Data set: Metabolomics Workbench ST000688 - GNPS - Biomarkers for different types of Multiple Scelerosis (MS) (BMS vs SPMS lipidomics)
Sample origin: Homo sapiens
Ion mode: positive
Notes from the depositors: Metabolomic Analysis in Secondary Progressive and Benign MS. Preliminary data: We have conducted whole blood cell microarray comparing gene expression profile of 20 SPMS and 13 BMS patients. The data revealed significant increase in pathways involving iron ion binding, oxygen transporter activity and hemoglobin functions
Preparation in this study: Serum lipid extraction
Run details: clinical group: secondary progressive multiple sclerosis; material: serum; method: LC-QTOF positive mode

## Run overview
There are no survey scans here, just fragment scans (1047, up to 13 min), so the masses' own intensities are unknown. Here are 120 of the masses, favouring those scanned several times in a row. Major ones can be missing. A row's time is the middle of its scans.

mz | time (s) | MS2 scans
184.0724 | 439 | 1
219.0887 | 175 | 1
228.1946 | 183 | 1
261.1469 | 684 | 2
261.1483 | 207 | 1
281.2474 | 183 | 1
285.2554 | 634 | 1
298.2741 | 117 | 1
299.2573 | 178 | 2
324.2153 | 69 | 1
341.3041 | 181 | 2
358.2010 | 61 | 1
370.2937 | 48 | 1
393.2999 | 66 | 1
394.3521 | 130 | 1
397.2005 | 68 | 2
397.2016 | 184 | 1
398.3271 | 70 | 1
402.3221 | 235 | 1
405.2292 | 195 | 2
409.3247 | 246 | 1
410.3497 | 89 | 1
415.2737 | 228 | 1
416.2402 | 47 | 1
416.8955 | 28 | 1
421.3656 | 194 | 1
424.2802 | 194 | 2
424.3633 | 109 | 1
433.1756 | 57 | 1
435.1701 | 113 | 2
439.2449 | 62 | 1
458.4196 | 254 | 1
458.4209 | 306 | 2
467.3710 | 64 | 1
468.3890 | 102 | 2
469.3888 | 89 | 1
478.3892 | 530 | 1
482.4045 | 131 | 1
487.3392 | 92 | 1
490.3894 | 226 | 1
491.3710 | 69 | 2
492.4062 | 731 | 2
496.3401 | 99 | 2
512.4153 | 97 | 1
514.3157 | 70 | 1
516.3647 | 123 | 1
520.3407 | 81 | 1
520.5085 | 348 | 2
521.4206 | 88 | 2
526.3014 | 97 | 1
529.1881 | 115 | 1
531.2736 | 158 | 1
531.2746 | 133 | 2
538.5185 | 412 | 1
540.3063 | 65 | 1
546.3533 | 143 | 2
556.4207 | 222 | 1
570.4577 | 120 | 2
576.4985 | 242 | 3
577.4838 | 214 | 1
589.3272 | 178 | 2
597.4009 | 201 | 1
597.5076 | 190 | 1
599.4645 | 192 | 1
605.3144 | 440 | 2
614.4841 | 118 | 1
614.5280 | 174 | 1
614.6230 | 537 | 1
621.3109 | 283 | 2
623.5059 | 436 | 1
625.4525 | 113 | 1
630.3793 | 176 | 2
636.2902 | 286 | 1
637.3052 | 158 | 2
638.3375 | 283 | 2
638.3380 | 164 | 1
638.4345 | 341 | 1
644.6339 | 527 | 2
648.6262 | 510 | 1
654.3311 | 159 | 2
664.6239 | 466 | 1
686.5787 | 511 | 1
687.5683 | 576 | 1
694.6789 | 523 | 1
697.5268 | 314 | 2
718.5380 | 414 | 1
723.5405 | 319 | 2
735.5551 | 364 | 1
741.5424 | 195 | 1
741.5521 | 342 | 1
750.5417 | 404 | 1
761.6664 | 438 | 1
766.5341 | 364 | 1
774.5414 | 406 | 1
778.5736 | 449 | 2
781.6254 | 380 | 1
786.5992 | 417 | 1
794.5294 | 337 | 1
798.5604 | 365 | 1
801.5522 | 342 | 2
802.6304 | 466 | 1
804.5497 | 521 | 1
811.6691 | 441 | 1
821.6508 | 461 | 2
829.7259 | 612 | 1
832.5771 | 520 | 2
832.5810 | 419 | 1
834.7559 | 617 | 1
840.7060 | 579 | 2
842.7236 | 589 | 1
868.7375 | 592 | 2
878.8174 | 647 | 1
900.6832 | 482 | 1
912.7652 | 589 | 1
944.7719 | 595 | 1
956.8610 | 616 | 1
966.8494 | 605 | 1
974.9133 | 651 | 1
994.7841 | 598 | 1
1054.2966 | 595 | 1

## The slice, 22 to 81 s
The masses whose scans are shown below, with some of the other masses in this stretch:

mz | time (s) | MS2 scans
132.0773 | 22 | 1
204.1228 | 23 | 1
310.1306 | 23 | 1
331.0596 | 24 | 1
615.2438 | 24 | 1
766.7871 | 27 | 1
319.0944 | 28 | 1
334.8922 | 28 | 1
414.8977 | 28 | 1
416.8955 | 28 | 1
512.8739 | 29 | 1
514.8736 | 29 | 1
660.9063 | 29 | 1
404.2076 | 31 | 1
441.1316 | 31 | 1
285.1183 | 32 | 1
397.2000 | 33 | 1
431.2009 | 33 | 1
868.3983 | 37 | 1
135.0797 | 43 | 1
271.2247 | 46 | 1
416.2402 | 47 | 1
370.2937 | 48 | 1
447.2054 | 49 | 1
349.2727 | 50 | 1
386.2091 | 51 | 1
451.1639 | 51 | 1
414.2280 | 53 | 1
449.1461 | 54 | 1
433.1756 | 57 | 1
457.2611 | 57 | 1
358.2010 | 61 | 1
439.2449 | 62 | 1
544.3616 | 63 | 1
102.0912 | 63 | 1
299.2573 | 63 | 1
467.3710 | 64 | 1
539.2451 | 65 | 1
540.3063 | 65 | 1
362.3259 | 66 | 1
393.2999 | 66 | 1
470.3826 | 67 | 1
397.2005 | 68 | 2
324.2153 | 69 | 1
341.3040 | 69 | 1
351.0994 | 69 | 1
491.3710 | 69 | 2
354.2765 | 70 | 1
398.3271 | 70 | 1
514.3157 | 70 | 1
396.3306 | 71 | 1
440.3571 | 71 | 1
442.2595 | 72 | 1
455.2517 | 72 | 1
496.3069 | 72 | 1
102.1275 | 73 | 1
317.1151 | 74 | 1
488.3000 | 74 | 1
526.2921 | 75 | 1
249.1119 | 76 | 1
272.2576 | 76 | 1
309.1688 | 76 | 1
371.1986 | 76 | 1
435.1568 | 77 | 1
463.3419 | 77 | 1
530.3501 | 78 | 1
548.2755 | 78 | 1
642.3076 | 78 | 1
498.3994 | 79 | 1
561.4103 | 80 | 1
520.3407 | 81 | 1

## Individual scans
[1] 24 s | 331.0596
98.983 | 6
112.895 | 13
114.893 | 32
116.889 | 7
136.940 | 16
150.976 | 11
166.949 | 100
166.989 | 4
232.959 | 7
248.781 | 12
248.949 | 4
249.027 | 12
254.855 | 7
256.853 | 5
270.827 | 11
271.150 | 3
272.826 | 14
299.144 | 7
Likely inorganic or metal-containing ion.

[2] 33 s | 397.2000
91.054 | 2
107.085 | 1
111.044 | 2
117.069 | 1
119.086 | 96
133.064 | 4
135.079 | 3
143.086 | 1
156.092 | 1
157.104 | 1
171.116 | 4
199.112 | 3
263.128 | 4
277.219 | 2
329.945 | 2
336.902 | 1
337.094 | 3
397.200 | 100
Ion formula C24H29O5+; adduct and structure open.
Candidates for C24H30O6 [M+H-H2O]+, with the chance of each: Dimethyldibenzylidene sorbitol, Cc1ccc(C2OC3COC(c4ccc(C)c(C)c4)OC3C(C(O)CO)O2)cc1C, p=0.21 | Cc1ccc(C)c(C2OC3COC(c4cc(C)ccc4C)OC3C(C(O)CO)O2)c1, p=0.07 | not listed, p=0.72
Peaks: 119.086 C9H11+ | 133.064 C9H9O+ | 263.128 C15H19O4+ | 397.200 C24H29O5+ precursor

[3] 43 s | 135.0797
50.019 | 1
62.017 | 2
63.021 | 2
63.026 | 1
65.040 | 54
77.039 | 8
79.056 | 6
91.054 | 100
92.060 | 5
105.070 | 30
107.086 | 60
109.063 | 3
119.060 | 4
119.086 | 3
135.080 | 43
Likely formula C9H10O ([M+H]+, ion C9H11O+). Class: Benzene and substituted derivatives.
Candidates for C9H10O [M+H]+, with the chance of each: 3,4-Dimethylbenzaldehyde, Cc1ccc(C=O)cc1C, p=0.10 | 2,4-Dimethylbenzaldehyde, Cc1ccc(C=O)c(C)c1, p=0.10 | not listed, p=0.80
Peaks: 77.039 C6H5+ | 91.054 C7H7+ | 105.070 C8H9+ | 107.086 C8H11+ | 135.080 C9H11O+ precursor

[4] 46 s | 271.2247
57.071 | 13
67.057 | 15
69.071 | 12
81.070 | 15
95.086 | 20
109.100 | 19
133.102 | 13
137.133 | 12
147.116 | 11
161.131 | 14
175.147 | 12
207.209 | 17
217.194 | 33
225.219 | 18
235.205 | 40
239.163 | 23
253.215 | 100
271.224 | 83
Tentative composition C16H31O3+. This scan alone may not settle the call.
Peaks: 81.070 C6H9+ | 95.086 C7H11+ | 109.100 C8H13+ | 133.102 C10H13+ | 137.133 C10H17+ | 147.116 C11H15+ | 175.147 C13H19+ | 207.209 C15H27+ | 217.194 C16H25+ | 225.219 C15H29O+ | 235.205 C16H27O+ | 253.215 C16H29O2+ | 271.224 C16H31O3+ precursor

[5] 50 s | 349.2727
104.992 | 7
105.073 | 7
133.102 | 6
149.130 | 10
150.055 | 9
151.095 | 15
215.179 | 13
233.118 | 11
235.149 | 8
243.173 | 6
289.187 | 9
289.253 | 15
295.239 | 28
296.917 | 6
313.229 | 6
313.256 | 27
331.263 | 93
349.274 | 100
Likely formula C22H36O3 ([M+H]+, ion C22H37O3+).
Candidates for C22H36O3 [M+H]+, with the chance of each: CC(C)(O)C1CCC2C3CCC4CC(O)CCC4(C)C3C(=O)CC21C, p=0.15 | CC(=O)C1CCC2C3CC(C)C4(O)CC(O)CCC4(C)C3CCC12C, p=0.05 | not listed, p=0.80
Peaks: 133.102 C10H13+ | 215.179 C16H23+ | 289.253 C20H33O+ | 331.263 C22H35O2+ | 349.274 C22H37O3+ precursor

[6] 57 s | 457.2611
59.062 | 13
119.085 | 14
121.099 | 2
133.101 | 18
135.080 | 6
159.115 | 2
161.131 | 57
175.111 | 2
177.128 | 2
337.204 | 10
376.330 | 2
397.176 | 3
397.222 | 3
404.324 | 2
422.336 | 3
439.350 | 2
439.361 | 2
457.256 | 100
Fragments with one fitting formula: 133.101 C10H13+, 119.085 C9H11+. No formula scored well. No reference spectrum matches.

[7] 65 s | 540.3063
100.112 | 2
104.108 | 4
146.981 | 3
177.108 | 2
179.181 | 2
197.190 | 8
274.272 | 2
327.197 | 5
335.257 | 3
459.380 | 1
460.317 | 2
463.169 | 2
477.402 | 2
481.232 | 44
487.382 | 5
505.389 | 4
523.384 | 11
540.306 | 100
Likely formula C26H48NO7P ([M+Na]+, ion C26H48NNaO7P+). Class: Glycerophospholipids.
Peaks: 100.112 C6H14N+ | 104.108 C5H14NO+ | 146.981 C2H5NaO4P+ | 197.190 C13H25O+ | 274.272 C16H36NO2+ | 327.197 C17H30NO3P+• | 481.232 C23H39NaO7P+ | 540.306 C26H48NNaO7P+ precursor

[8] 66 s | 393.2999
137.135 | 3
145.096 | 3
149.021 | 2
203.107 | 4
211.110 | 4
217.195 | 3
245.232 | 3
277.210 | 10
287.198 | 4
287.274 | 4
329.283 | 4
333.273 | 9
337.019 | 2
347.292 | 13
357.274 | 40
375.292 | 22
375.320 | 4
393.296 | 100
Likely formula C24H40O4 ([M+H]+, ion C24H41O4+).

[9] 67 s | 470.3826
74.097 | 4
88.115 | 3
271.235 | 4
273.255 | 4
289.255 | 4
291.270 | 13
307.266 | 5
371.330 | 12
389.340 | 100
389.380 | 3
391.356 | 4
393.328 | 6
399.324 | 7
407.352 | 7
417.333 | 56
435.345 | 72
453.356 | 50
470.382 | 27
Ion formula C27H52NO5+; adduct and structure open.
Peaks: 291.270 C20H35O+ | 371.330 C26H43O+ | 389.340 C26H45O2+ | 391.356 C26H47O2+ | 399.324 C27H43O2+ | 407.352 C26H47O3+ | 417.333 C27H45O3+ | 435.345 C27H47O4+ | 453.356 C27H49O5+ | 470.382 C27H52NO5+ precursor

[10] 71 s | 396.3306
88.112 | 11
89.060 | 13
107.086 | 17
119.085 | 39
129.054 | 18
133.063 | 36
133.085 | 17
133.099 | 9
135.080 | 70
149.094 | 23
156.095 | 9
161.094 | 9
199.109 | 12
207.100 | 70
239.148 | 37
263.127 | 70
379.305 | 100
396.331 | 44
Likely formula C20H42O6 ([M+NH4]+, ion C20H46NO6+). Class: Organooxygen compounds.
Candidates for C20H42O6 [M+NH4]+, with the chance of each: 2-[2-[2-[2-(2-decoxyethoxy)ethoxy]ethoxy]ethoxy]ethanol, CCCCCCCCCCOCCOCCOCCOCCOCCO, p=0.47 | not listed, p=0.53
Peaks: 89.060 C4H9O2+ | 107.086 C8H11+ | 119.085 C9H11+ | 129.054 C6H9O3+ | 133.063 C9H9O+ | 133.085 C6H13O3+ | 135.080 C9H11O+ | 239.148 C10H23O6+ | 379.305 C20H43O6+ | 396.331 C20H46NO6+ precursor

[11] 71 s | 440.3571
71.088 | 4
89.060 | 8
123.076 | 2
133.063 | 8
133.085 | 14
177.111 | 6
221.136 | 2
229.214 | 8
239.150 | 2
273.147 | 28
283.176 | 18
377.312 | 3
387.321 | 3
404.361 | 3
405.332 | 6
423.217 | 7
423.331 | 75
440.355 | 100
[M+NH4]+ of C22H46O7; a weak lead is CCCCCCCCCCOCCOCCOCCOCCOCCOCCO or something close to it. Class: Organooxygen compounds.
Peaks: 89.060 C4H9O2+ | 133.063 C9H9O+ | 133.085 C6H13O3+ | 177.111 C8H17O4+ | 229.214 C14H29O2+ | 283.176 C12H27O7+ | 423.331 C22H47O7+ | 440.355 C22H50NO7+ precursor

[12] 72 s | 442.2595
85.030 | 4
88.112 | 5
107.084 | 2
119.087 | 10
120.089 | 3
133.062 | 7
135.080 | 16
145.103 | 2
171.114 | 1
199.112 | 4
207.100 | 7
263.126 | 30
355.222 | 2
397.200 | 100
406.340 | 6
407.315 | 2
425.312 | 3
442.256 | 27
Tentative composition C26H36NO5+. This ion alone may not settle the call.
Peaks: 88.112 C5H14N+ | 135.080 C9H11O+ | 263.126 C15H19O4+ | 397.200 C24H29O5+ | 442.256 C26H36NO5+ precursor

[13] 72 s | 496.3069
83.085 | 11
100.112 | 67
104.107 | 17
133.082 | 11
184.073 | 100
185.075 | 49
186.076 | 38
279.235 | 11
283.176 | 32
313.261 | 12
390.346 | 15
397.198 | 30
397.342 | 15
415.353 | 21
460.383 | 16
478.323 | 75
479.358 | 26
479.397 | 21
Fragments with one fitting formula: 104.107 C5H14NO+, 100.112 C6H14N+, 83.085 C6H11+. Often a marker: 104.107 (choline); isomers are possible. No formula scored well. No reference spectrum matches.

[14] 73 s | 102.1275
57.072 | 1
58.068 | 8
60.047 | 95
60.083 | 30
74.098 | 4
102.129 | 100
Tentative composition C6H16N+.

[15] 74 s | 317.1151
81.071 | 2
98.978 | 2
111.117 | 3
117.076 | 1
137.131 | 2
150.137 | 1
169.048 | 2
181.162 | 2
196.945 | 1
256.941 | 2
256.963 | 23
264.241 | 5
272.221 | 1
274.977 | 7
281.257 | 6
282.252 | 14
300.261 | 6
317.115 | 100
Fragments with one fitting formula: 111.117 C8H15+, 81.071 C6H9+. No formula scored well. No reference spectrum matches.

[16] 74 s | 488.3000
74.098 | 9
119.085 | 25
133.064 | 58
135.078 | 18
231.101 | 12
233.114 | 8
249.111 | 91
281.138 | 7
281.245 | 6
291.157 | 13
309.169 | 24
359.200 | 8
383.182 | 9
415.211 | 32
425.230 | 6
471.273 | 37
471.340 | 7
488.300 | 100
Tentative composition C28H42NO6+.
Peaks: 119.085 C9H11+ | 133.064 C9H9O+ | 231.101 C14H15O3+ | 249.111 C14H17O4+ | 281.138 C15H21O5+ | 281.245 C18H33O2+ | 291.157 C17H23O4+ | 309.169 C17H25O5+ | 359.200 C25H27O2+ | 415.211 C24H31O6+ | 425.230 C26H33O5+ | 471.273 C28H39O6+ | 488.300 C28H42NO6+ precursor

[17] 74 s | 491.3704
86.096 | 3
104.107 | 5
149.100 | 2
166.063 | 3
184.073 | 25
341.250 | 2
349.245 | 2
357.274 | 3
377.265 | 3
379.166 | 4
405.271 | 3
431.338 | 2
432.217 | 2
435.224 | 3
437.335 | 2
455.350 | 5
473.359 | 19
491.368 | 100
Losses from the precursor: H2O to 473.359, 2 H2O to 455.350. Fragments with one fitting formula: 104.107 C5H14NO+, 86.096 C5H12N+. Often a marker: 104.107 (choline); isomers are possible. No formula scored well. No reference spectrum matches.

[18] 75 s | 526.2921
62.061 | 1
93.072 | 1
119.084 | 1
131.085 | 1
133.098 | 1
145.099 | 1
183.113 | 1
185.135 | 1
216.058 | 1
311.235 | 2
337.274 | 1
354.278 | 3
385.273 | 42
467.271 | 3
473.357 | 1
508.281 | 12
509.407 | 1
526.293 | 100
Lipid: LPE 22:6 (C27H44NO7P, [M+H]+).
Peaks: 385.273 C25H37O3+ | 508.281 C27H43NO6P+ | 526.293 C27H45NO7P+ precursor

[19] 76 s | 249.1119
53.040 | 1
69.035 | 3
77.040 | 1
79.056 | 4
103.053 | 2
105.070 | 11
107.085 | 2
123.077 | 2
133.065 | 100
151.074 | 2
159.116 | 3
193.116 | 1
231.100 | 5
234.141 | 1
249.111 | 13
Ion formula C14H17O4+; adduct and structure open.
Peaks: 105.070 C8H9+ | 133.065 C9H9O+ | 231.100 C14H15O3+ | 249.111 C14H17O4+ precursor

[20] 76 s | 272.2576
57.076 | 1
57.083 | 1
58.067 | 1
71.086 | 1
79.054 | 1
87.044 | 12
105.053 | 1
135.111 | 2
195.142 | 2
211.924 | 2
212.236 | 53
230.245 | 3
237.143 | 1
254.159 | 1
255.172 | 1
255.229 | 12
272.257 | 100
Losses from the precursor: C2H4O2 to 212.236. Candidate ion formulas, none certain: C16H34NO2+, score 0.71. The first would be C16H33NO2 as [M+H]+. Under C16H34NO2+: peaks explained: 212.236 C14H30N+, 87.044 C4H7O2+. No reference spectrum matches.

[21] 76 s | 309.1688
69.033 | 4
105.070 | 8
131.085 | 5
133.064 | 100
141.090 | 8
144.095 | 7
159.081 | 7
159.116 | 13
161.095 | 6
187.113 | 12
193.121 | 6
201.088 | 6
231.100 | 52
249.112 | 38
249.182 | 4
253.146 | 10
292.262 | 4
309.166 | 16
Likely formula C17H24O5 ([M+H]+, ion C17H25O5+).
Peaks: 69.033 C4H5O+ | 105.070 C8H9+ | 131.085 C10H11+ | 133.064 C9H9O+ | 141.090 C8H13O2+ | 159.081 C11H11O+ | 159.116 C12H15+ | 161.095 C11H13O+ | 193.121 C12H17O2+ | 231.100 C14H15O3+ | 249.112 C14H17O4+ | 309.166 C17H25O5+ precursor

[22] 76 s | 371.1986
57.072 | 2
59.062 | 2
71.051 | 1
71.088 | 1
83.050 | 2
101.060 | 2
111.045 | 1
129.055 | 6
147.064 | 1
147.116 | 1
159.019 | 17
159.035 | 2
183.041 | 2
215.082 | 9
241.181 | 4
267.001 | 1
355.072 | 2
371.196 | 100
Fragments with one fitting formula: 147.116 C11H15+, 111.045 C6H7O2+, 83.050 C5H7O+. Candidate ion formulas, none certain: C19H32O5P+, score 0.17. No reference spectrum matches.

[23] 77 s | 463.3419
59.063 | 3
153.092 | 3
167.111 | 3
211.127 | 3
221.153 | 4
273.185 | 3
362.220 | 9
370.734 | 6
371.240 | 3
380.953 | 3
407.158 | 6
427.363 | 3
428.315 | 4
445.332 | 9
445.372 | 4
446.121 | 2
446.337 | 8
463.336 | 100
Losses from the precursor: H2O to 445.332, HCl to 427.363. No formula scored well. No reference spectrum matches.

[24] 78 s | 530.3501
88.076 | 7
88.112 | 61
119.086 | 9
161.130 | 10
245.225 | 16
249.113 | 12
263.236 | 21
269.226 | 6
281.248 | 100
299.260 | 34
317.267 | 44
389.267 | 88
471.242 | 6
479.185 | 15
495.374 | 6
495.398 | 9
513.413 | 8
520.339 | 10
Fragments with one fitting formula: 119.086 C9H11+, 88.112 C5H14N+, 88.076 C4H10NO+. Candidate ion formulas, none certain: C31H48NO6+, score 0.24. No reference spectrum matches.

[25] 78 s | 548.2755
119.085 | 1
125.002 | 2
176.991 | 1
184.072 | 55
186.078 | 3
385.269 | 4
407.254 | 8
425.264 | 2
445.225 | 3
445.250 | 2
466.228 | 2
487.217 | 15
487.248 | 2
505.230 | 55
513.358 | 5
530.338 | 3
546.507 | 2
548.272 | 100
Comes out with scan 18, and together they fit one molecule, C27H44NO7P, as [M+H]+ there and [M+Na]+ here. That would make the ion C27H44NNaO7P+.
Peaks: 407.254 C25H36NaO3+ | 505.230 C25H39NaO7P+ | 548.272 C27H44NNaO7P+ precursor

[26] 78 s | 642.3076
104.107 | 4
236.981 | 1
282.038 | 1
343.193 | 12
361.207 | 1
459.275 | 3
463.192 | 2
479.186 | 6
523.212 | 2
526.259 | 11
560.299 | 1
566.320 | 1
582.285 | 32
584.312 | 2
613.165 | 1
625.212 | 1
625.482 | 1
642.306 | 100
Losses from the precursor: C2H4O2 to 582.285. Fragments with one fitting formula: 104.107 C5H14NO+. No formula scored well. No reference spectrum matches.

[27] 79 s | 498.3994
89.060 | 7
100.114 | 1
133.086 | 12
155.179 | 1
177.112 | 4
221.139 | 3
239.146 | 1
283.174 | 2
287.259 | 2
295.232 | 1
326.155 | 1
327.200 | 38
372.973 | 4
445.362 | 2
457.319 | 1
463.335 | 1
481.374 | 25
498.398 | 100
Likely formula C25H52O8 ([M+NH4]+, ion C25H56NO8+). Class: Organooxygen compounds.
Peaks: 89.060 C4H9O2+ | 133.086 C6H13O3+ | 177.112 C8H17O4+ | 221.139 C10H21O5+ | 283.174 C12H27O7+ | 327.200 C14H31O8+ | 481.374 C25H53O8+ | 498.398 C25H56NO8+ precursor

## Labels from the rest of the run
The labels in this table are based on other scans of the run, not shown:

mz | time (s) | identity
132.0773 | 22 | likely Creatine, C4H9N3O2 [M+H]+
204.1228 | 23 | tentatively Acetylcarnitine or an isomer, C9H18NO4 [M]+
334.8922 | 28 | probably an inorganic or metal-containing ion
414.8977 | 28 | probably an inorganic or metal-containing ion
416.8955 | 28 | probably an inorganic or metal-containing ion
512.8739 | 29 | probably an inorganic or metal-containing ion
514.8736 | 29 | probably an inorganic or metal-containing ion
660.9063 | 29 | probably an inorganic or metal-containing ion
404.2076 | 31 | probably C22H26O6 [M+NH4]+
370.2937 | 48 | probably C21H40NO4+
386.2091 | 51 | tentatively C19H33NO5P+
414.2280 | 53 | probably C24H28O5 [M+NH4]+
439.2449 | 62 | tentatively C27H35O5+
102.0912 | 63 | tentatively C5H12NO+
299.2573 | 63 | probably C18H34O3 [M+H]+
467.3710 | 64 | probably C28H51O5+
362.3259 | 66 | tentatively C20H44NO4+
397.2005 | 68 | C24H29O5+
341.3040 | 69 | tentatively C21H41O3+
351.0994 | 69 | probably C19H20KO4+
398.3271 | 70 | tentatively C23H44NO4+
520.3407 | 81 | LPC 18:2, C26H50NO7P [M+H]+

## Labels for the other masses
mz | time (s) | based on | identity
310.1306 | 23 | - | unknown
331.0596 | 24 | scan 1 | probably an inorganic or metal-containing ion
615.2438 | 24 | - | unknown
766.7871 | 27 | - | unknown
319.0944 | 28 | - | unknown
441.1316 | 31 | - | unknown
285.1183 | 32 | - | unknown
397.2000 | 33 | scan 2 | C24H29O5+
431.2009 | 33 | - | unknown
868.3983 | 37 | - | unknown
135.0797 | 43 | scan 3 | probably C9H10O [M+H]+
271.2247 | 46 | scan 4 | tentatively C16H31O3+
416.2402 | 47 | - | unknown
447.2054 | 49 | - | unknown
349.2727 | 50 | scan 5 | probably C22H36O3 [M+H]+
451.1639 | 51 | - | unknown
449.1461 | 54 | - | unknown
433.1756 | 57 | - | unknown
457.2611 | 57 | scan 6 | unknown
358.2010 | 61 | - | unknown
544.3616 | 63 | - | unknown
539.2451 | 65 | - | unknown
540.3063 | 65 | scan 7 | probably C26H48NO7P [M+Na]+
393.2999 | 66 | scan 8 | probably C24H40O4 [M+H]+
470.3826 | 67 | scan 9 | C27H52NO5+
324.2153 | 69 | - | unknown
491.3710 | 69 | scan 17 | unknown
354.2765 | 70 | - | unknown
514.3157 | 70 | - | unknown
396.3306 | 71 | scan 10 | probably C20H42O6 [M+NH4]+
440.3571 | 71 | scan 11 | tentatively CCCCCCCCCCOCCOCCOCCOCCOCCOCCO or an isomer, C22H46O7 [M+NH4]+, usually a lab contaminant
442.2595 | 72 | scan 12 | tentatively C26H36NO5+
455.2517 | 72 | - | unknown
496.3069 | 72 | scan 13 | unknown
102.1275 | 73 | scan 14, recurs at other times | tentatively C6H16N+ (perhaps background, or a peak's tail)
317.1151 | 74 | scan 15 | unknown
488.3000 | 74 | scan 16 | tentatively C28H42NO6+
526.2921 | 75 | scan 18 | LPE 22:6, C27H44NO7P [M+H]+
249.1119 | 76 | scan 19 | C14H17O4+
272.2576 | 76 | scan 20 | unknown
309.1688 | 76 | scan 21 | probably C17H24O5 [M+H]+
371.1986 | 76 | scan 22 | unknown
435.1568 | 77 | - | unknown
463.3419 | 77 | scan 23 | unknown
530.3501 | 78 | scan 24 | unknown
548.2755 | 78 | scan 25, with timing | probably [M+Na]+ of the molecule that gives 526.2921 (LPE 22:6)
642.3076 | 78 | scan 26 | unknown
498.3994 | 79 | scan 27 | probably C25H52O8 [M+NH4]+
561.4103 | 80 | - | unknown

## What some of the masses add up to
- At 75 s, 2 masses probably come from one molecule, LPE 22:6 (C27H44NO7P): 526.2921 [M+H]+ and 548.2755 [M+Na]+.